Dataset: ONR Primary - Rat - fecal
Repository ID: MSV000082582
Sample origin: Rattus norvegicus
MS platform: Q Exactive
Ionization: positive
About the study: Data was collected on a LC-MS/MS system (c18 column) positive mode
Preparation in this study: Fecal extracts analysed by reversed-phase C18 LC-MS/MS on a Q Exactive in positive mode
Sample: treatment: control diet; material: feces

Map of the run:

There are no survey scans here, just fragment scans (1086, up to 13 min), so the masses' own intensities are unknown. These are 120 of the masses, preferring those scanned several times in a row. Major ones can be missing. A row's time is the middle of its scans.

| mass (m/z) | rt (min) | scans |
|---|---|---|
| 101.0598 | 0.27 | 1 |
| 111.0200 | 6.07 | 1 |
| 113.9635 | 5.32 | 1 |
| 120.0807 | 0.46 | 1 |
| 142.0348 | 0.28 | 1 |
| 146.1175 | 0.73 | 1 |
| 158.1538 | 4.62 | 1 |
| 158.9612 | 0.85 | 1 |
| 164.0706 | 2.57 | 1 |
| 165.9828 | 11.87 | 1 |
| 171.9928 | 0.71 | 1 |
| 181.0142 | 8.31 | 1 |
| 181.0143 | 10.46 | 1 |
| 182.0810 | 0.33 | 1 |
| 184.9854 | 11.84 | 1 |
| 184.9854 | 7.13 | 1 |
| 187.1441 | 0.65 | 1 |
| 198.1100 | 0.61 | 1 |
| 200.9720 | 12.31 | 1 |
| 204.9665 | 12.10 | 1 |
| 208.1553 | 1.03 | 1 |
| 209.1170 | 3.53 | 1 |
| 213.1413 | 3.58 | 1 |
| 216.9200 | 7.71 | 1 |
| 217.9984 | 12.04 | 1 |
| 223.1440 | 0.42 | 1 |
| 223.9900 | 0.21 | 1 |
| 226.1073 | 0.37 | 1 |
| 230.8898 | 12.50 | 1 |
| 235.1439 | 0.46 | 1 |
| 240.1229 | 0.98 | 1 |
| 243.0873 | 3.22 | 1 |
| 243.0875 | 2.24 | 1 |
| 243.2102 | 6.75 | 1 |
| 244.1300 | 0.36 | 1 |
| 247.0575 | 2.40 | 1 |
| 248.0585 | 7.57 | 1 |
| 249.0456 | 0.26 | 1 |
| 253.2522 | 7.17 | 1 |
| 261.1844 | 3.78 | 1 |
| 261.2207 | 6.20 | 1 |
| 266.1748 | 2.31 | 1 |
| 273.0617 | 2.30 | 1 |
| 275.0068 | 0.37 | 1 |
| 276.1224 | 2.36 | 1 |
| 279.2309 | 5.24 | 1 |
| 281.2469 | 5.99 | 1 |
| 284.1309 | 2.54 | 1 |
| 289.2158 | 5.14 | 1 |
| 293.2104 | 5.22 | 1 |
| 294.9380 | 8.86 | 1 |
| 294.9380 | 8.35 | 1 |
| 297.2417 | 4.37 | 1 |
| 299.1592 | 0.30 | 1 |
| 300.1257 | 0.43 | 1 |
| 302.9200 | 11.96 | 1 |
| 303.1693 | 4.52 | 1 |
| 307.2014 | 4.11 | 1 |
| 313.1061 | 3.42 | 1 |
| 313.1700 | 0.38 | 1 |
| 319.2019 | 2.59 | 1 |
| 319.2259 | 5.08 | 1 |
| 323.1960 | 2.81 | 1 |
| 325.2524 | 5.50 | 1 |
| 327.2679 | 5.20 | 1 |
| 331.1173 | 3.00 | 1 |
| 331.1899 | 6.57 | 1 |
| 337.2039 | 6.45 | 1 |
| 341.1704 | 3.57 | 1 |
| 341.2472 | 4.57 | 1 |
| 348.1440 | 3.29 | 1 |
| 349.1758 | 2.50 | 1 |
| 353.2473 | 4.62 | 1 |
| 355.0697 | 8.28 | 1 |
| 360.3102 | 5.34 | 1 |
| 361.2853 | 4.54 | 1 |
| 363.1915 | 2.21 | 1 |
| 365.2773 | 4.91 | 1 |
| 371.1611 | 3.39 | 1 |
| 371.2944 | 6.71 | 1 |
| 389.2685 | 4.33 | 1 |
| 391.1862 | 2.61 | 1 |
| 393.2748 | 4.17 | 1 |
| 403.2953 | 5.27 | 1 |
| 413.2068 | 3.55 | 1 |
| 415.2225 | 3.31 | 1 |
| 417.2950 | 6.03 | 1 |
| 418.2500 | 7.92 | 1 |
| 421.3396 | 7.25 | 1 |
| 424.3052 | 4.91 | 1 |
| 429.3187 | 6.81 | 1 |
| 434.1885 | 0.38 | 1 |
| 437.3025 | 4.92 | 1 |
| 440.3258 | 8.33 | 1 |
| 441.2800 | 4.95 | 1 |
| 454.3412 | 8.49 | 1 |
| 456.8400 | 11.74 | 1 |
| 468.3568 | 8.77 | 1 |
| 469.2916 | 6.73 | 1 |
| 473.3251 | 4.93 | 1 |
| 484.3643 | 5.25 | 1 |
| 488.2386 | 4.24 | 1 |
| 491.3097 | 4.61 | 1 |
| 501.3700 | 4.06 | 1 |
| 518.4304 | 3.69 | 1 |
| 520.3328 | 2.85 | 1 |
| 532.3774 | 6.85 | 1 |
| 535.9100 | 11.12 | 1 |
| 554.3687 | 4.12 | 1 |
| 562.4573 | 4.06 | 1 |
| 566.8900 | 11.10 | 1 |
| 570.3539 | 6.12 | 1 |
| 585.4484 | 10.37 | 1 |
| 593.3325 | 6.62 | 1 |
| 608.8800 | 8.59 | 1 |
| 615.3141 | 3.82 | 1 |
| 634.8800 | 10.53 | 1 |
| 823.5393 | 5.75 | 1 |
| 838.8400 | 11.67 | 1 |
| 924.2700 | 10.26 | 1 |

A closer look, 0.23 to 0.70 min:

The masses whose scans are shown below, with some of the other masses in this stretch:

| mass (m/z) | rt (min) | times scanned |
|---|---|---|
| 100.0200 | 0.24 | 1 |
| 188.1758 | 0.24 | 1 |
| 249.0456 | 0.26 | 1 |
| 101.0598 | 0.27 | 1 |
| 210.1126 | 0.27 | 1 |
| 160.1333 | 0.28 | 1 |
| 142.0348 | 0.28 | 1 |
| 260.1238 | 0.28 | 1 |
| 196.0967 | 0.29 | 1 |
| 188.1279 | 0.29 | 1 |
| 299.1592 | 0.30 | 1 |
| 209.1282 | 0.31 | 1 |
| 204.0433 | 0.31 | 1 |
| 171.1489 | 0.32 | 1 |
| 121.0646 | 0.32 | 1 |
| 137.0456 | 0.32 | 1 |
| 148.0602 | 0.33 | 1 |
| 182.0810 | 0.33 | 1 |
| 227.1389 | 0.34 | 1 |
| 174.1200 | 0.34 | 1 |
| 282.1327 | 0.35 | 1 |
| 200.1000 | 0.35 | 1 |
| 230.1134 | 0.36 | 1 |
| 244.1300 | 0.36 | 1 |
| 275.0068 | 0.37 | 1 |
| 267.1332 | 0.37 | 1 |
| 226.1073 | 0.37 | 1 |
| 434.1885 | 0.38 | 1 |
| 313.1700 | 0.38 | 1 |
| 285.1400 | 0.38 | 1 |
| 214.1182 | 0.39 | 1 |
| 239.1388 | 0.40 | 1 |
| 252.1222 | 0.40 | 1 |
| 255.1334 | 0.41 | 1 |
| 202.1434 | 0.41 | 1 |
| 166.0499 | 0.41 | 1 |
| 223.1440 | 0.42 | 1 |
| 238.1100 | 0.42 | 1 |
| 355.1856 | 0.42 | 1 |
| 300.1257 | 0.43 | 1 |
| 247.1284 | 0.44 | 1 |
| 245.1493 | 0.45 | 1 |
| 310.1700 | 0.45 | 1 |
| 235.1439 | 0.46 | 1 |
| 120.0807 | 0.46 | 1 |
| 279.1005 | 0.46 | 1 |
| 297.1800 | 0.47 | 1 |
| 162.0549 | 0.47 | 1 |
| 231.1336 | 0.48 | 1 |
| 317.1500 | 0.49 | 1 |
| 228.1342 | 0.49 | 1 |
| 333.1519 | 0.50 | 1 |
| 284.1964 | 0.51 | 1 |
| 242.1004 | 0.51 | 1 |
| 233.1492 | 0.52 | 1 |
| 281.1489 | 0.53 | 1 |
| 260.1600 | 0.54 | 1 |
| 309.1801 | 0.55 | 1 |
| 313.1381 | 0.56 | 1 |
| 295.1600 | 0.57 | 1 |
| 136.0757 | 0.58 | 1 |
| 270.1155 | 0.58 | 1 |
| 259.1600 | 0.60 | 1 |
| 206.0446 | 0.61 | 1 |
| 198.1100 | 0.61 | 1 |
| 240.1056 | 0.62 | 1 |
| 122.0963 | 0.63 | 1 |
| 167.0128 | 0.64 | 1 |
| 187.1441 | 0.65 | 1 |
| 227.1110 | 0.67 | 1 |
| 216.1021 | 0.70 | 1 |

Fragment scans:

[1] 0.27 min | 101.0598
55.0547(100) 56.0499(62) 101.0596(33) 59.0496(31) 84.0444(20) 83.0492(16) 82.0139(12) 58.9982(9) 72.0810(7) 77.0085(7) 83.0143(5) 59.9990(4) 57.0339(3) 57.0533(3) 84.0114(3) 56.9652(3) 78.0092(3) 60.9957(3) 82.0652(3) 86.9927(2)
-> C5H9O2+; most likely C5H8O2 as [M+H]+. No structure assigned.
Peak formulas, by exact mass: 101.0596 = C5H9O2+ (precursor); 83.0492 = C5H7O+ (H2O lost); 59.0496 = C3H7O+ (C2H2O lost); 55.0547 = C4H7+ (CH2O2 lost)
Candidates for C5H8O2 [M+H]+, with the chance of each: 0.24 5-valerolactone, O=C1CCCCO1; 0.05 4-pentenoic acid, C=CCCC(=O)O; 0.05 Gamma-Valerolactone, CC1CCC(=O)O1; 0.03 Glutaraldehyde, O=CCCCC=O; 0.63 something else

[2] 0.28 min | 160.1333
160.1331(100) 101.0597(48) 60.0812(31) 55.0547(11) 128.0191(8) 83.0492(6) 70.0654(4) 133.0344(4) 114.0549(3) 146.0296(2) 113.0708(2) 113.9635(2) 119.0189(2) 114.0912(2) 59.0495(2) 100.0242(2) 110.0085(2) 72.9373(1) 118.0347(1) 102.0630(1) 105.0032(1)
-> Composition C8H18NO2+; not identified further.
Peak formulas, by exact mass: 160.1331 = C8H18NO2+ (precursor); 101.0597 = C5H9O2+ (C3H9N lost); 83.0492 = C5H7O+; 70.0654 = C4H8N+ (C4H10O2 lost); 60.0812 = C3H10N+; 55.0547 = C4H7+

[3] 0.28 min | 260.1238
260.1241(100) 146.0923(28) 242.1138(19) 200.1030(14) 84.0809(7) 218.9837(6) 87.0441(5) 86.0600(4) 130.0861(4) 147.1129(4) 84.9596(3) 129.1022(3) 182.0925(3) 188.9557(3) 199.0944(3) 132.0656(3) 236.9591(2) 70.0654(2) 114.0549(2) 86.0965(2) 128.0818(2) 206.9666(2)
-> Composition C10H18N3O5+; not identified further.
Peak formulas, by exact mass: 260.1241 = C10H18N3O5+ (precursor); 242.1138 = C10H16N3O4+ (H2O lost); 200.1030 = C8H14N3O3+ (C2H4O2 lost); 182.0925 = C8H12N3O2+ (C2H6O3 lost); 147.1129 = C6H15N2O2+; 146.0923 = C5H12N3O2+; 132.0656 = C5H10NO3+; 130.0861 = C6H12NO2+; 129.1022 = C6H13N2O+; 128.0818 = C5H10N3O+; 114.0549 = C5H8NO2+; 87.0441 = C4H7O2+; 86.0965 = C5H12N+; 86.0600 = C4H8NO+; 84.0809 = C5H10N+; 70.0654 = C4H8N+

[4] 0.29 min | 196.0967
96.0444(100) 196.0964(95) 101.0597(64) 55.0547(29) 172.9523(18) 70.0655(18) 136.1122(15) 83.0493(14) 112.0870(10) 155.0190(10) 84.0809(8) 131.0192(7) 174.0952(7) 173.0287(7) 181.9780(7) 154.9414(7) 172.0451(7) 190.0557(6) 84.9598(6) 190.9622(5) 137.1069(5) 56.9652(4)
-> Composition C10H14NO3+; not identified further.
Peak formulas, by exact mass: 196.0964 = C10H14NO3+ (precursor); 101.0597 = C5H9O2+ (C5H5NO lost); 96.0444 = C5H6NO+; 84.0809 = C5H10N+; 83.0493 = C5H7O+; 70.0655 = C4H8N+; 55.0547 = C4H7+

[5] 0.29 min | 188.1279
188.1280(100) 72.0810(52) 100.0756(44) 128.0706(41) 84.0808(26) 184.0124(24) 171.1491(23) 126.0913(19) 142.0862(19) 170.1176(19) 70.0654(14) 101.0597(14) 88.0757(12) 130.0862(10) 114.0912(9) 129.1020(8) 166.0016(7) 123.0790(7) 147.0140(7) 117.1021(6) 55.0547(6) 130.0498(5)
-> C9H18NO3+; most likely C9H17NO3 as [M+H]+. No structure assigned.
Peak formulas, by exact mass: 188.1280 = C9H18NO3+ (precursor); 170.1176 = C9H16NO2+ (H2O lost); 142.0862 = C7H12NO2+ (C2H6O lost); 130.0862 = C6H12NO2+ (C3H6O lost); 130.0498 = C5H8NO3+ (C4H10 lost); 128.0706 = C6H10NO2+ (C3H8O lost); 126.0913 = C7H12NO+ (C2H6O2 lost); 114.0912 = C6H12NO+ (C3H6O2 lost); 101.0597 = C5H9O2+ (C4H9NO lost); 100.0756 = C5H10NO+ (C4H8O2 lost); 88.0757 = C4H10NO+; 84.0808 = C5H10N+; 72.0810 = C4H10N+; 70.0654 = C4H8N+; 55.0547 = C4H7+

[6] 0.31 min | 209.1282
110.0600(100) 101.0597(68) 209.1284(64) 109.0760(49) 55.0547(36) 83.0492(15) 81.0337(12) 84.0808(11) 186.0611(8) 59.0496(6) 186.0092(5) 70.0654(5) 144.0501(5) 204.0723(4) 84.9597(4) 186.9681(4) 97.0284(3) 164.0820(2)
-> Composition C11H17N2O2+; not identified further.
Peak formulas, by exact mass: 209.1284 = C11H17N2O2+ (precursor); 110.0600 = C6H8NO+ (C5H9NO lost); 109.0760 = C6H9N2+; 101.0597 = C5H9O2+; 84.0808 = C5H10N+; 83.0492 = C5H7O+; 81.0337 = C5H5O+; 70.0654 = C4H8N+; 59.0496 = C3H7O+; 55.0547 = C4H7+

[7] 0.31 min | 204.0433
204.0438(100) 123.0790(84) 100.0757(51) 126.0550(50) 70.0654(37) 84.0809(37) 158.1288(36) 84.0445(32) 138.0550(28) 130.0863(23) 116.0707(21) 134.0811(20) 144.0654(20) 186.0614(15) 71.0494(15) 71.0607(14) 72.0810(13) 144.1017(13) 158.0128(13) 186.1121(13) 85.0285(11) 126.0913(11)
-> Fragments with one fitting formula: 144.0654 C6H10NO3+, 138.0550 C7H8NO2+, 126.0550 C6H8NO2+, 116.0707 C5H10NO2+, 85.0285 C4H5O2+, 84.0809 C5H10N+, 84.0445 C4H6NO+, 72.0810 C4H10N+, 71.0607 C3H7N2+, 71.0494 C4H7O+, 70.0654 C4H8N+. Formula candidates: C6H10N3O3S+ 0.39. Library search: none.

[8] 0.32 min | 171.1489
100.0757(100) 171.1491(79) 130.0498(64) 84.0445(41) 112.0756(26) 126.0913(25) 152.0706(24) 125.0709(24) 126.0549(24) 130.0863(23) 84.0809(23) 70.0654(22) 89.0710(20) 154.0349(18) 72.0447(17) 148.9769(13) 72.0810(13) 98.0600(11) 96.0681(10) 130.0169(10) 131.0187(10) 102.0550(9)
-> Composition C9H19N2O+; not identified further.
Peak formulas, by exact mass: 171.1491 = C9H19N2O+ (precursor); 126.0913 = C7H12NO+ (C2H7N lost); 112.0756 = C6H10NO+ (C3H9N lost); 100.0757 = C5H10NO+ (C4H9N lost); 98.0600 = C5H8NO+ (C4H11N lost); 89.0710 = C3H9N2O+ (C6H10 lost); 84.0809 = C5H10N+ (C4H9NO lost); 84.0445 = C4H6NO+ (C5H13N lost); 72.0810 = C4H10N+ (C5H9NO lost); 72.0447 = C3H6NO+ (C6H13N lost); 70.0654 = C4H8N+

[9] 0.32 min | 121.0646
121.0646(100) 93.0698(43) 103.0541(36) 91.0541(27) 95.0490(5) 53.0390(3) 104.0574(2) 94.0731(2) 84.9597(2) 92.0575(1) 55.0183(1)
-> Composition C8H9O+; not identified further.
Peak formulas, by exact mass: 121.0646 = C8H9O+ (precursor); 103.0541 = C8H7+ (H2O lost); 95.0490 = C6H7O+ (C2H2 lost); 93.0698 = C7H9+ (CO lost); 91.0541 = C7H7+ (CH2O lost); 53.0390 = C4H5+ (C4H4O lost)

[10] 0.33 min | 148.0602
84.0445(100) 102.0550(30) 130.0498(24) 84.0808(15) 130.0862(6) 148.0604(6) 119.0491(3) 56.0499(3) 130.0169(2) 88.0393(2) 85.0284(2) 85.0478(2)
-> C5H9NO4, seen as [M+H]+. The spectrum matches glutamic acid, NC(CCC(=O)O)C(=O)O (MSI level 2). (Carboxylic acids and derivatives).
Peak formulas, by exact mass: 148.0604 = C5H10NO4+ (precursor); 130.0498 = C5H8NO3+ (H2O lost); 102.0550 = C4H8NO2+ (CH2O2 lost); 85.0284 = C4H5O2+ (CH5NO2 lost); 84.0445 = C4H6NO+ (CH2O2 + H2O lost); 56.0499 = C3H6N+ (C2H4O4 lost)

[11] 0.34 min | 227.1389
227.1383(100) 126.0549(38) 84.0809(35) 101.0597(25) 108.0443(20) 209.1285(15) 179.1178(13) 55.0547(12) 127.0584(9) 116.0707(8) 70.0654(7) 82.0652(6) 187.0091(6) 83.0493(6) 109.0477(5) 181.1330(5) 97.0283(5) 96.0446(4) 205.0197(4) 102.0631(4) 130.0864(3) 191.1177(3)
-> Composition C11H19N2O3+; not identified further.
Peak formulas, by exact mass: 227.1383 = C11H19N2O3+ (precursor); 209.1285 = C11H17N2O2+ (H2O lost); 191.1177 = C11H15N2O+ (2 H2O lost); 181.1330 = C10H17N2O+ (CH2O2 lost); 179.1178 = C10H15N2O+ (CH4O2 lost); 130.0864 = C6H12NO2+ (C5H7NO lost); 126.0549 = C6H8NO2+; 116.0707 = C5H10NO2+; 108.0443 = C6H6NO+; 101.0597 = C5H9O2+; 97.0283 = C5H5O2+; 96.0446 = C5H6NO+; 84.0809 = C5H10N+; 83.0493 = C5H7O+; 82.0652 = C5H8N+; 70.0654 = C4H8N+; 55.0547 = C4H7+

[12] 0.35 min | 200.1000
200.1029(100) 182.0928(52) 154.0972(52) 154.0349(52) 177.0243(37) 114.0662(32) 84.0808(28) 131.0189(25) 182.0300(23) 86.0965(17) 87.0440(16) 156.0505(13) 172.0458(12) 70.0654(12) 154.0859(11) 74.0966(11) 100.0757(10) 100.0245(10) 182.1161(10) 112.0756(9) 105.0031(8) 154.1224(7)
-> Fragments with one fitting formula: 100.0757 C5H10NO+, 87.0440 C4H7O2+, 74.0966 C4H12N+, 70.0654 C4H8N+. Formula: undetermined. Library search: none.

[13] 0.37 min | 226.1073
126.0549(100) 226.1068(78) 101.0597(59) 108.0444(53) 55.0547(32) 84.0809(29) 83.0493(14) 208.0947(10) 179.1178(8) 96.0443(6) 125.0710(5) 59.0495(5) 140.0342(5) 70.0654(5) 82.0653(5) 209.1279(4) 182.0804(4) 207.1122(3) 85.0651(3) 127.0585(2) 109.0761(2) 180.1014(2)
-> C11H16NO4+; most likely C11H15NO4 as [M+H]+. No structure assigned.
Peak formulas, by exact mass: 226.1068 = C11H16NO4+ (precursor); 140.0342 = C6H6NO3+ (C5H10O lost); 126.0549 = C6H8NO2+; 108.0444 = C6H6NO+; 101.0597 = C5H9O2+; 96.0443 = C5H6NO+; 84.0809 = C5H10N+; 83.0493 = C5H7O+; 82.0653 = C5H8N+; 70.0654 = C4H8N+; 59.0495 = C3H7O+; 55.0547 = C4H7+
Candidates for C11H15NO4 [M+H]+, with the chance of each: 0.24 5-(3-hydroxy-2-methyl-4-oxo-1-pyridinyl)pentanoic acid, Cc1c(O)c(=O)ccn1CCCCC(=O)O; 0.76 something else

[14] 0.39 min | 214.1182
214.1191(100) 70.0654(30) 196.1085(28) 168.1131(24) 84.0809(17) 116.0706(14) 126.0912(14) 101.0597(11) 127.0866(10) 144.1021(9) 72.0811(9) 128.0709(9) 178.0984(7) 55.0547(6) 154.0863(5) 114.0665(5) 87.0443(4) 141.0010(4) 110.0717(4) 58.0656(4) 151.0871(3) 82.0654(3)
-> C9H16N3O3+; most likely C9H15N3O3 as [M+H]+. No structure assigned.
Peak formulas, by exact mass: 214.1191 = C9H16N3O3+ (precursor); 196.1085 = C9H14N3O2+ (H2O lost); 178.0984 = C9H12N3O+ (2 H2O lost); 168.1131 = C8H14N3O+ (CH2O2 lost); 154.0863 = C8H12NO2+ (CH4N2O lost); 151.0871 = C8H11N2O+ (CH5NO2 lost); 144.1021 = C7H14NO2+ (C2H2N2O lost); 128.0709 = C6H10NO2+ (C3H6N2O lost); 127.0866 = C6H11N2O+ (C3H5NO2 lost); 126.0912 = C7H12NO+ (C2H4N2O2 lost); 116.0706 = C5H10NO2+ (C4H6N2O lost); 114.0665 = C4H8N3O+; 110.0717 = C5H8N3+; 101.0597 = C5H9O2+; 87.0443 = C4H7O2+; 84.0809 = C5H10N+; 82.0654 = C5H8N+; 72.0811 = C4H10N+; 70.0654 = C4H8N+; 58.0656 = C3H8N+; 55.0547 = C4H7+
Candidates for C9H15N3O3 [M+H]+, with the chance of each: 0.08 CC(C)C(NC(=O)C=CC(=N)N)C(=O)O (in silico); 0.03 CC(CO)NC(Cc1cnc[nH]1)C(=O)O; 0.89 something else

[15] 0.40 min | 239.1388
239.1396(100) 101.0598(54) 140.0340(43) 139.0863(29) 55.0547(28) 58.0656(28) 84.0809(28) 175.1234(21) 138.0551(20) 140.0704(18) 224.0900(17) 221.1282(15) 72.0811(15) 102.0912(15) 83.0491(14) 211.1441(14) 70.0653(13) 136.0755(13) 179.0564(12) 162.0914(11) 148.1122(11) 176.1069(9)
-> Composition C12H19N2O3+; not identified further.
Peak formulas, by exact mass: 239.1396 = C12H19N2O3+ (precursor); 221.1282 = C12H17N2O2+ (H2O lost); 211.1441 = C11H19N2O2+ (CO lost); 176.1069 = C11H14NO+ (CH5NO2 lost); 175.1234 = C11H15N2+ (CH2O2 + H2O lost); 162.0914 = C10H12NO+ (C2H7NO2 lost); 148.1122 = C10H14N+ (C2H5NO3 lost); 140.0704 = C7H10NO2+ (C5H9NO lost); 140.0340 = C6H6NO3+ (C6H13N lost); 139.0863 = C7H11N2O+; 138.0551 = C7H8NO2+; 136.0755 = C8H10NO+; 102.0912 = C5H12NO+; 101.0598 = C5H9O2+; 84.0809 = C5H10N+; 83.0491 = C5H7O+; 72.0811 = C4H10N+; 70.0653 = C4H8N+; 58.0656 = C3H8N+; 55.0547 = C4H7+

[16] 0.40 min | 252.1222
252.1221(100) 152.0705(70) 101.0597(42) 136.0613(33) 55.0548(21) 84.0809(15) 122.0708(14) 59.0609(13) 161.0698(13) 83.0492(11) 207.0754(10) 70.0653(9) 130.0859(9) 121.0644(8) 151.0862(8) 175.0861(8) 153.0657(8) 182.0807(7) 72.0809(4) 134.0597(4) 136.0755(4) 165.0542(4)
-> Composition C13H18NO4+; not identified further.
Peak formulas, by exact mass: 252.1221 = C13H18NO4+ (precursor); 182.0807 = C9H12NO3+ (C4H6O lost); 165.0542 = C9H9O3+ (C4H9NO lost); 152.0705 = C8H10NO2+; 136.0755 = C8H10NO+; 136.0613 = C4H10NO4+; 134.0597 = C8H8NO+; 130.0859 = C6H12NO2+; 121.0644 = C8H9O+; 101.0597 = C5H9O2+; 84.0809 = C5H10N+; 83.0492 = C5H7O+; 72.0809 = C4H10N+; 70.0653 = C4H8N+; 55.0548 = C4H7+

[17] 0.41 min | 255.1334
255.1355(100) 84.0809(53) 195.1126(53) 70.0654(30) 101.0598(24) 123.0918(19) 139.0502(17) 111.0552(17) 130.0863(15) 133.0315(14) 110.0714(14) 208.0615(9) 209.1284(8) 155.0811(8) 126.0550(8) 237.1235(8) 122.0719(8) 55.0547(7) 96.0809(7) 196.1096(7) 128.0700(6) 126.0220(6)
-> Composition C12H19N2O4+; not identified further.
Peak formulas, by exact mass: 255.1355 = C12H19N2O4+ (precursor); 237.1235 = C12H17N2O3+ (H2O lost); 209.1284 = C11H17N2O2+ (CH2O2 lost); 196.1096 = C11H16O3+•; 195.1126 = C10H15N2O2+ (C2H4O2 lost); 155.0811 = C7H11N2O2+; 139.0502 = C6H7N2O2+; 130.0863 = C6H12NO2+; 128.0700 = C6H10NO2+; 126.0550 = C6H8NO2+; 123.0918 = C7H11N2+; 122.0719 = C8H10O+•; 111.0552 = C5H7N2O+; 101.0598 = C5H9O2+; 96.0809 = C6H10N+; 84.0809 = C5H10N+; 70.0654 = C4H8N+; 55.0547 = C4H7+

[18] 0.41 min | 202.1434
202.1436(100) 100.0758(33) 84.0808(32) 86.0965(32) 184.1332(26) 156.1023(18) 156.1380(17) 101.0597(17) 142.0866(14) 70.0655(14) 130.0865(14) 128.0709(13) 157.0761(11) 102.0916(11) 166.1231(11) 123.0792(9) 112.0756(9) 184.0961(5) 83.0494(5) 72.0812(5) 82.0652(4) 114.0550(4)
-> C10H20NO3+; most likely C10H19NO3 as [M+H]+. No structure assigned.
Peak formulas, by exact mass: 202.1436 = C10H20NO3+ (precursor); 184.1332 = C10H18NO2+ (H2O lost); 166.1231 = C10H16NO+ (2 H2O lost); 156.1380 = C9H18NO+ (CH2O2 lost); 156.1023 = C8H14NO2+ (C2H6O lost); 142.0866 = C7H12NO2+ (C3H8O lost); 130.0865 = C6H12NO2+ (C4H8O lost); 128.0709 = C6H10NO2+ (C4H10O lost); 114.0550 = C5H8NO2+ (C5H12O lost); 112.0756 = C6H10NO+ (C4H10O2 lost); 102.0916 = C5H12NO+; 101.0597 = C5H9O2+; 100.0758 = C5H10NO+; 86.0965 = C5H12N+; 84.0808 = C5H10N+; 83.0494 = C5H7O+; 82.0652 = C5H8N+; 72.0812 = C4H10N+; 70.0655 = C4H8N+
Candidates for C10H19NO3 [M+H]+, with the chance of each: 0.24 CC(=O)CC(C)NC(C(=O)O)C(C)C; 0.04 Val-C5:0, CCCCC(=O)NC(C(=O)O)C(C)C; 0.72 something else

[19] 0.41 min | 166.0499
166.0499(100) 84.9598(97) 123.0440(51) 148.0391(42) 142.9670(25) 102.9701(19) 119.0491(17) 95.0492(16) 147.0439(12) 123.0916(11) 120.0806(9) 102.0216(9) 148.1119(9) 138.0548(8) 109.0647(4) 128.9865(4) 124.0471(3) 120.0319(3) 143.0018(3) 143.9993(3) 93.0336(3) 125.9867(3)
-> Ion formula probably C8H8NO3+. This ion alone may not settle the call.

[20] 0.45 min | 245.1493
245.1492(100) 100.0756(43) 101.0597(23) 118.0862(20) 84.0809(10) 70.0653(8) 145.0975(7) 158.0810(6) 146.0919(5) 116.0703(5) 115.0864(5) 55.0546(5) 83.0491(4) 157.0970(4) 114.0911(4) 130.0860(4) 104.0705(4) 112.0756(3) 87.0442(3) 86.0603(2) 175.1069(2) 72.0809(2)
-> Composition C11H21N2O4+; not identified further.
Peak formulas, by exact mass: 245.1492 = C11H21N2O4+ (precursor); 175.1069 = C7H15N2O3+ (C4H6O lost); 158.0810 = C7H12NO3+ (C4H9NO lost); 157.0970 = C7H13N2O2+ (C4H8O2 lost); 145.0975 = C6H13N2O2+; 130.0860 = C6H12NO2+; 118.0862 = C5H12NO2+; 116.0703 = C5H10NO2+; 115.0864 = C5H11N2O+; 114.0911 = C6H12NO+; 112.0756 = C6H10NO+; 104.0705 = C4H10NO2+; 101.0597 = C5H9O2+; 100.0756 = C5H10NO+; 87.0442 = C4H7O2+; 86.0603 = C4H8NO+; 84.0809 = C5H10N+; 83.0491 = C5H7O+; 70.0653 = C4H8N+; 55.0546 = C4H7+

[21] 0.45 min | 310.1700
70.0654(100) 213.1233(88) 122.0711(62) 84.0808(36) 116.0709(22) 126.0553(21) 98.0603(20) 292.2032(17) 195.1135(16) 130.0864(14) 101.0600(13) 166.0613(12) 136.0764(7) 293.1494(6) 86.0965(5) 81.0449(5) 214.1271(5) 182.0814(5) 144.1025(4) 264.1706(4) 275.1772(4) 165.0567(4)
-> Fragments with one fitting formula: 136.0764 C8H10NO+, 130.0864 C6H12NO2+, 122.0711 C6H8N3+, 116.0709 C5H10NO2+, 101.0600 C5H9O2+, 98.0603 C5H8NO+, 86.0965 C5H12N+, 84.0808 C5H10N+, 81.0449 C4H5N2+, 70.0654 C4H8N+. Formula: undetermined. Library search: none.

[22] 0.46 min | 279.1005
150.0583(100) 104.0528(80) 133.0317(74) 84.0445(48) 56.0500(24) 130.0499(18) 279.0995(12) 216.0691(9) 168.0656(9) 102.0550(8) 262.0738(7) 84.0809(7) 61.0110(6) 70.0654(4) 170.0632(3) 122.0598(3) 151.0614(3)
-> Neutral formula C10H18N2O5S ([M+H]+); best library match gamma-Glutamylmethionine, SMILES S(C)CCC(N=C(O)CCC(N)C(=O)O)C(=O)O.
Peak formulas, by exact mass: 279.0995 = C10H19N2O5S+ (precursor); 262.0738 = C10H16NO5S+ (NH3 lost); 216.0691 = C9H14NO3S+ (CH5NO2 lost); 170.0632 = C8H12NOS+; 168.0656 = C8H10NO3+; 150.0583 = C5H12NO2S+; 133.0317 = C5H9O2S+ (*C(CCSC)C(=O)O); 130.0499 = C5H8NO3+; 122.0598 = C7H8NO+; 104.0528 = C4H10NS+; 102.0550 = C4H8NO2+ (*CCC(N)C(=O)O); 84.0445 = C4H6NO+; 61.0110 = C2H5S+; 56.0500 = C3H6N+

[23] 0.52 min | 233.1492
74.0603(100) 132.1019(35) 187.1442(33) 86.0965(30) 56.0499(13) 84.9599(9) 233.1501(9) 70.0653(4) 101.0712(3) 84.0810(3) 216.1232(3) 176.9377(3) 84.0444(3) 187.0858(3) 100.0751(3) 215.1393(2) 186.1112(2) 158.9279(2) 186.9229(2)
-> Composition C10H21N2O4+; not identified further.
Peak formulas, by exact mass: 233.1501 = C10H21N2O4+ (precursor); 187.1442 = C9H19N2O2+ (CH2O2 lost); 132.1019 = C6H14NO2+; 86.0965 = C5H12N+; 74.0603 = C3H8NO+; 56.0499 = C3H6N+

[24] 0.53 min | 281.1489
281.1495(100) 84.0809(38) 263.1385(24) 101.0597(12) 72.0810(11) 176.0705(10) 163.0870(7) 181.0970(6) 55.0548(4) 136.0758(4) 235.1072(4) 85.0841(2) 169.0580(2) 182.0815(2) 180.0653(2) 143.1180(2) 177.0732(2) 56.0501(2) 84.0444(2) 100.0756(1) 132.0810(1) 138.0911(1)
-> C14H21N2O4+; most likely C14H20N2O4 as [M+H]+. No structure assigned.
Peak formulas, by exact mass: 281.1495 = C14H21N2O4+ (precursor); 263.1385 = C14H19N2O3+ (H2O lost); 235.1072 = C12H15N2O3+ (C2H6O lost); 182.0815 = C9H12NO3+ (C5H9NO lost); 181.0970 = C9H13N2O2+; 180.0653 = C9H10NO3+; 176.0705 = C10H10NO2+; 163.0870 = C9H11N2O+; 143.1180 = C7H15N2O+; 136.0758 = C8H10NO+; 101.0597 = C5H9O2+; 84.0809 = C5H10N+; 84.0444 = C4H6NO+; 72.0810 = C4H10N+; 56.0501 = C3H6N+; 55.0548 = C4H7+
Candidates for C14H20N2O4 [M+H]+, with the chance of each: 0.31 2-(5-aminopentanoylamino)-3-(4-hydroxyphenyl)propanoic acid, NCCCCC(=O)NC(Cc1ccc(O)cc1)C(=O)O; 0.08 Val-Tyr, CC(C)C(N)C(=O)NC(Cc1ccc(O)cc1)C(=O)O; 0.61 something else

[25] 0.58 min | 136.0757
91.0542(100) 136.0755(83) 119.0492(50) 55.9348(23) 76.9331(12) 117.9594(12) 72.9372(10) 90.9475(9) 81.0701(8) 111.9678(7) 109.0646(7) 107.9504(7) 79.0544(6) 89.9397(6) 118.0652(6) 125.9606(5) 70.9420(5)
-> Composition C8H10NO+; not identified further. This scan alone may not settle the call.
Peak formulas, by exact mass: 136.0755 = C8H10NO+ (precursor); 119.0492 = C8H7O+ (NH3 lost); 118.0652 = C8H8N+ (H2O lost); 109.0646 = C7H9O+ (HCN lost); 91.0542 = C7H7+ (CH3NO lost); 81.0701 = C6H9+ (C2HNO lost); 79.0544 = C6H7+ (C2H3NO lost)

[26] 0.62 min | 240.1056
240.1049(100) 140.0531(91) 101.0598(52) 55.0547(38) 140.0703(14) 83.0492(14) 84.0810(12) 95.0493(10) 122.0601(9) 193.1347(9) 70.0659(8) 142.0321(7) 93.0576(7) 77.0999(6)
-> C12H18NO2S+; most likely C12H17NO2S as [M+H]+. No structure assigned.
Peak formulas, by exact mass: 240.1049 = C12H18NO2S+ (precursor); 142.0321 = C6H8NOS+ (C6H10O lost); 140.0703 = C7H10NO2+; 140.0531 = C7H10NS+; 122.0601 = C7H8NO+; 101.0598 = C5H9O2+; 95.0493 = C6H7O+; 84.0810 = C5H10N+; 83.0492 = C5H7O+; 70.0659 = C4H8N+; 55.0547 = C4H7+
Candidates for C12H17NO2S [M+H]+, with the chance of each: 0.38 5-hydroxy-N-(2-methylsulfanylphenyl)pentanamide, CSc1ccccc1NC(=O)CCCCO; 0.62 something else

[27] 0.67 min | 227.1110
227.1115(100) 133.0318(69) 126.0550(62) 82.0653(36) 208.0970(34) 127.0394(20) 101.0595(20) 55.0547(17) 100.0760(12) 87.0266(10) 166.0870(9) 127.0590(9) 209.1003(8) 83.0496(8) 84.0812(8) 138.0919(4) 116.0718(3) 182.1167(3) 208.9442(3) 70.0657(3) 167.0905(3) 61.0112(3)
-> Fragments with one fitting formula: 100.0760 C5H10NO+, 83.0496 C5H7O+, 55.0547 C4H7+. Formula: undetermined. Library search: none.

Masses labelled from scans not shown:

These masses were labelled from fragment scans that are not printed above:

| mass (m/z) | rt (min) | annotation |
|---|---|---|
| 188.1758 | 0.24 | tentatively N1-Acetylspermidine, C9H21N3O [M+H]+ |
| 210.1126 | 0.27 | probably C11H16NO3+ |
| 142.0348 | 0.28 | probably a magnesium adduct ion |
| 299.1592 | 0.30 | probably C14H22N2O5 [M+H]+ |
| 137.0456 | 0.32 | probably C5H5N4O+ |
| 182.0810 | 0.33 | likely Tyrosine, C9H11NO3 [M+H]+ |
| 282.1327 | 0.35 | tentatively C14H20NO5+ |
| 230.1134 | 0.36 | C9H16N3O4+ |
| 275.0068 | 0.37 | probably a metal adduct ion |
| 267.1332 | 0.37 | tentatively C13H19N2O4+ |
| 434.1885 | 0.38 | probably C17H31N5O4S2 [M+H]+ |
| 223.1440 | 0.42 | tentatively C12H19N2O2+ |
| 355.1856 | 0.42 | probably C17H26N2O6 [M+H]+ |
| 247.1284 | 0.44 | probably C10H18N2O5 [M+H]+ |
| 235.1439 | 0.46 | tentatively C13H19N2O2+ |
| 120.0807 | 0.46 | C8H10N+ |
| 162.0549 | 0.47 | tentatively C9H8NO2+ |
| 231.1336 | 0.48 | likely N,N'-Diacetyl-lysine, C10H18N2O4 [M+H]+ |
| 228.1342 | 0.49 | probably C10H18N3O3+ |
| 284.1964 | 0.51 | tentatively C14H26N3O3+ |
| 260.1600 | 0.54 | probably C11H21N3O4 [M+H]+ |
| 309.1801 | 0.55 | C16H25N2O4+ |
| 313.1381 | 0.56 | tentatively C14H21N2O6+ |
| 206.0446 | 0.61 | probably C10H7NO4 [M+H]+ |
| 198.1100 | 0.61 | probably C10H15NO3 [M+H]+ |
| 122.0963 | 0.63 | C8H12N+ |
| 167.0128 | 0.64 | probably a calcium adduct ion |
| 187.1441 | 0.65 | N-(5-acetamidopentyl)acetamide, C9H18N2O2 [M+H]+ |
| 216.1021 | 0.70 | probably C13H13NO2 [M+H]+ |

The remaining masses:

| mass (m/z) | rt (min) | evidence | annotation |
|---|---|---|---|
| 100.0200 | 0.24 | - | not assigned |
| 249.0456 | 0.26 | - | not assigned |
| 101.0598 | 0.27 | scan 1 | probably C5H8O2 [M+H]+ |
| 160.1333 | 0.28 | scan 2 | C8H18NO2+ |
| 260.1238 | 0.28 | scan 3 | C10H18N3O5+ |
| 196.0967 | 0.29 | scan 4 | C10H14NO3+ |
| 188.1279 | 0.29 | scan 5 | probably C9H17NO3 [M+H]+ |
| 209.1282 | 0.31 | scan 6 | C11H17N2O2+ |
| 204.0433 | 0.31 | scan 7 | not assigned |
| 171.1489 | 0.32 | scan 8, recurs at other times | C9H19N2O+ (perhaps background, or a peak's tail) |
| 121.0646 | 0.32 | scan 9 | C8H9O+ |
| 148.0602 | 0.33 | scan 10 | putatively glutamic acid, C5H9NO4 [M+H]+ |
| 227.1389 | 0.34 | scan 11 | C11H19N2O3+ |
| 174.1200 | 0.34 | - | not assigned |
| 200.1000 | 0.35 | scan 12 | not assigned |
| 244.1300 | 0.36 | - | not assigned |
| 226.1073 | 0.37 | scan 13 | probably C11H15NO4 [M+H]+ |
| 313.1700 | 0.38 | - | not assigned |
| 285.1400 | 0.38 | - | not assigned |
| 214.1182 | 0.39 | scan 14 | probably C9H15N3O3 [M+H]+ |
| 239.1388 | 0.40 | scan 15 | C12H19N2O3+ |
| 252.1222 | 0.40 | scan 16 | C13H18NO4+ |
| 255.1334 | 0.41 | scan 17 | C12H19N2O4+ |
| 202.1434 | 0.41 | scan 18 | probably C10H19NO3 [M+H]+ |
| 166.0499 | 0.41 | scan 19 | tentatively C8H8NO3+ |
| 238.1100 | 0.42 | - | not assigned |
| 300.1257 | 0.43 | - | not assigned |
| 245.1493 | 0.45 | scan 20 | C11H21N2O4+ |
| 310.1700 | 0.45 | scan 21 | not assigned |
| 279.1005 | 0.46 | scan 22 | putatively gamma-Glutamylmethionine, C10H18N2O5S [M+H]+ |
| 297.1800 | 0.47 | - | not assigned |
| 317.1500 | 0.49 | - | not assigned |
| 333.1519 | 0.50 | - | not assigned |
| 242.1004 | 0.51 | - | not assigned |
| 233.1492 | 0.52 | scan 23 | C10H21N2O4+ |
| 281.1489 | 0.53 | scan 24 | probably C14H20N2O4 [M+H]+ |
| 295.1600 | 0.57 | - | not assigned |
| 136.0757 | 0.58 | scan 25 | probably C8H10NO+ |
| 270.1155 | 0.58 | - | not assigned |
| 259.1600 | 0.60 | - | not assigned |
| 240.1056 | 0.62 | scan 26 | probably C12H17NO2S [M+H]+ |
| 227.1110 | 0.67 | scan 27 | not assigned |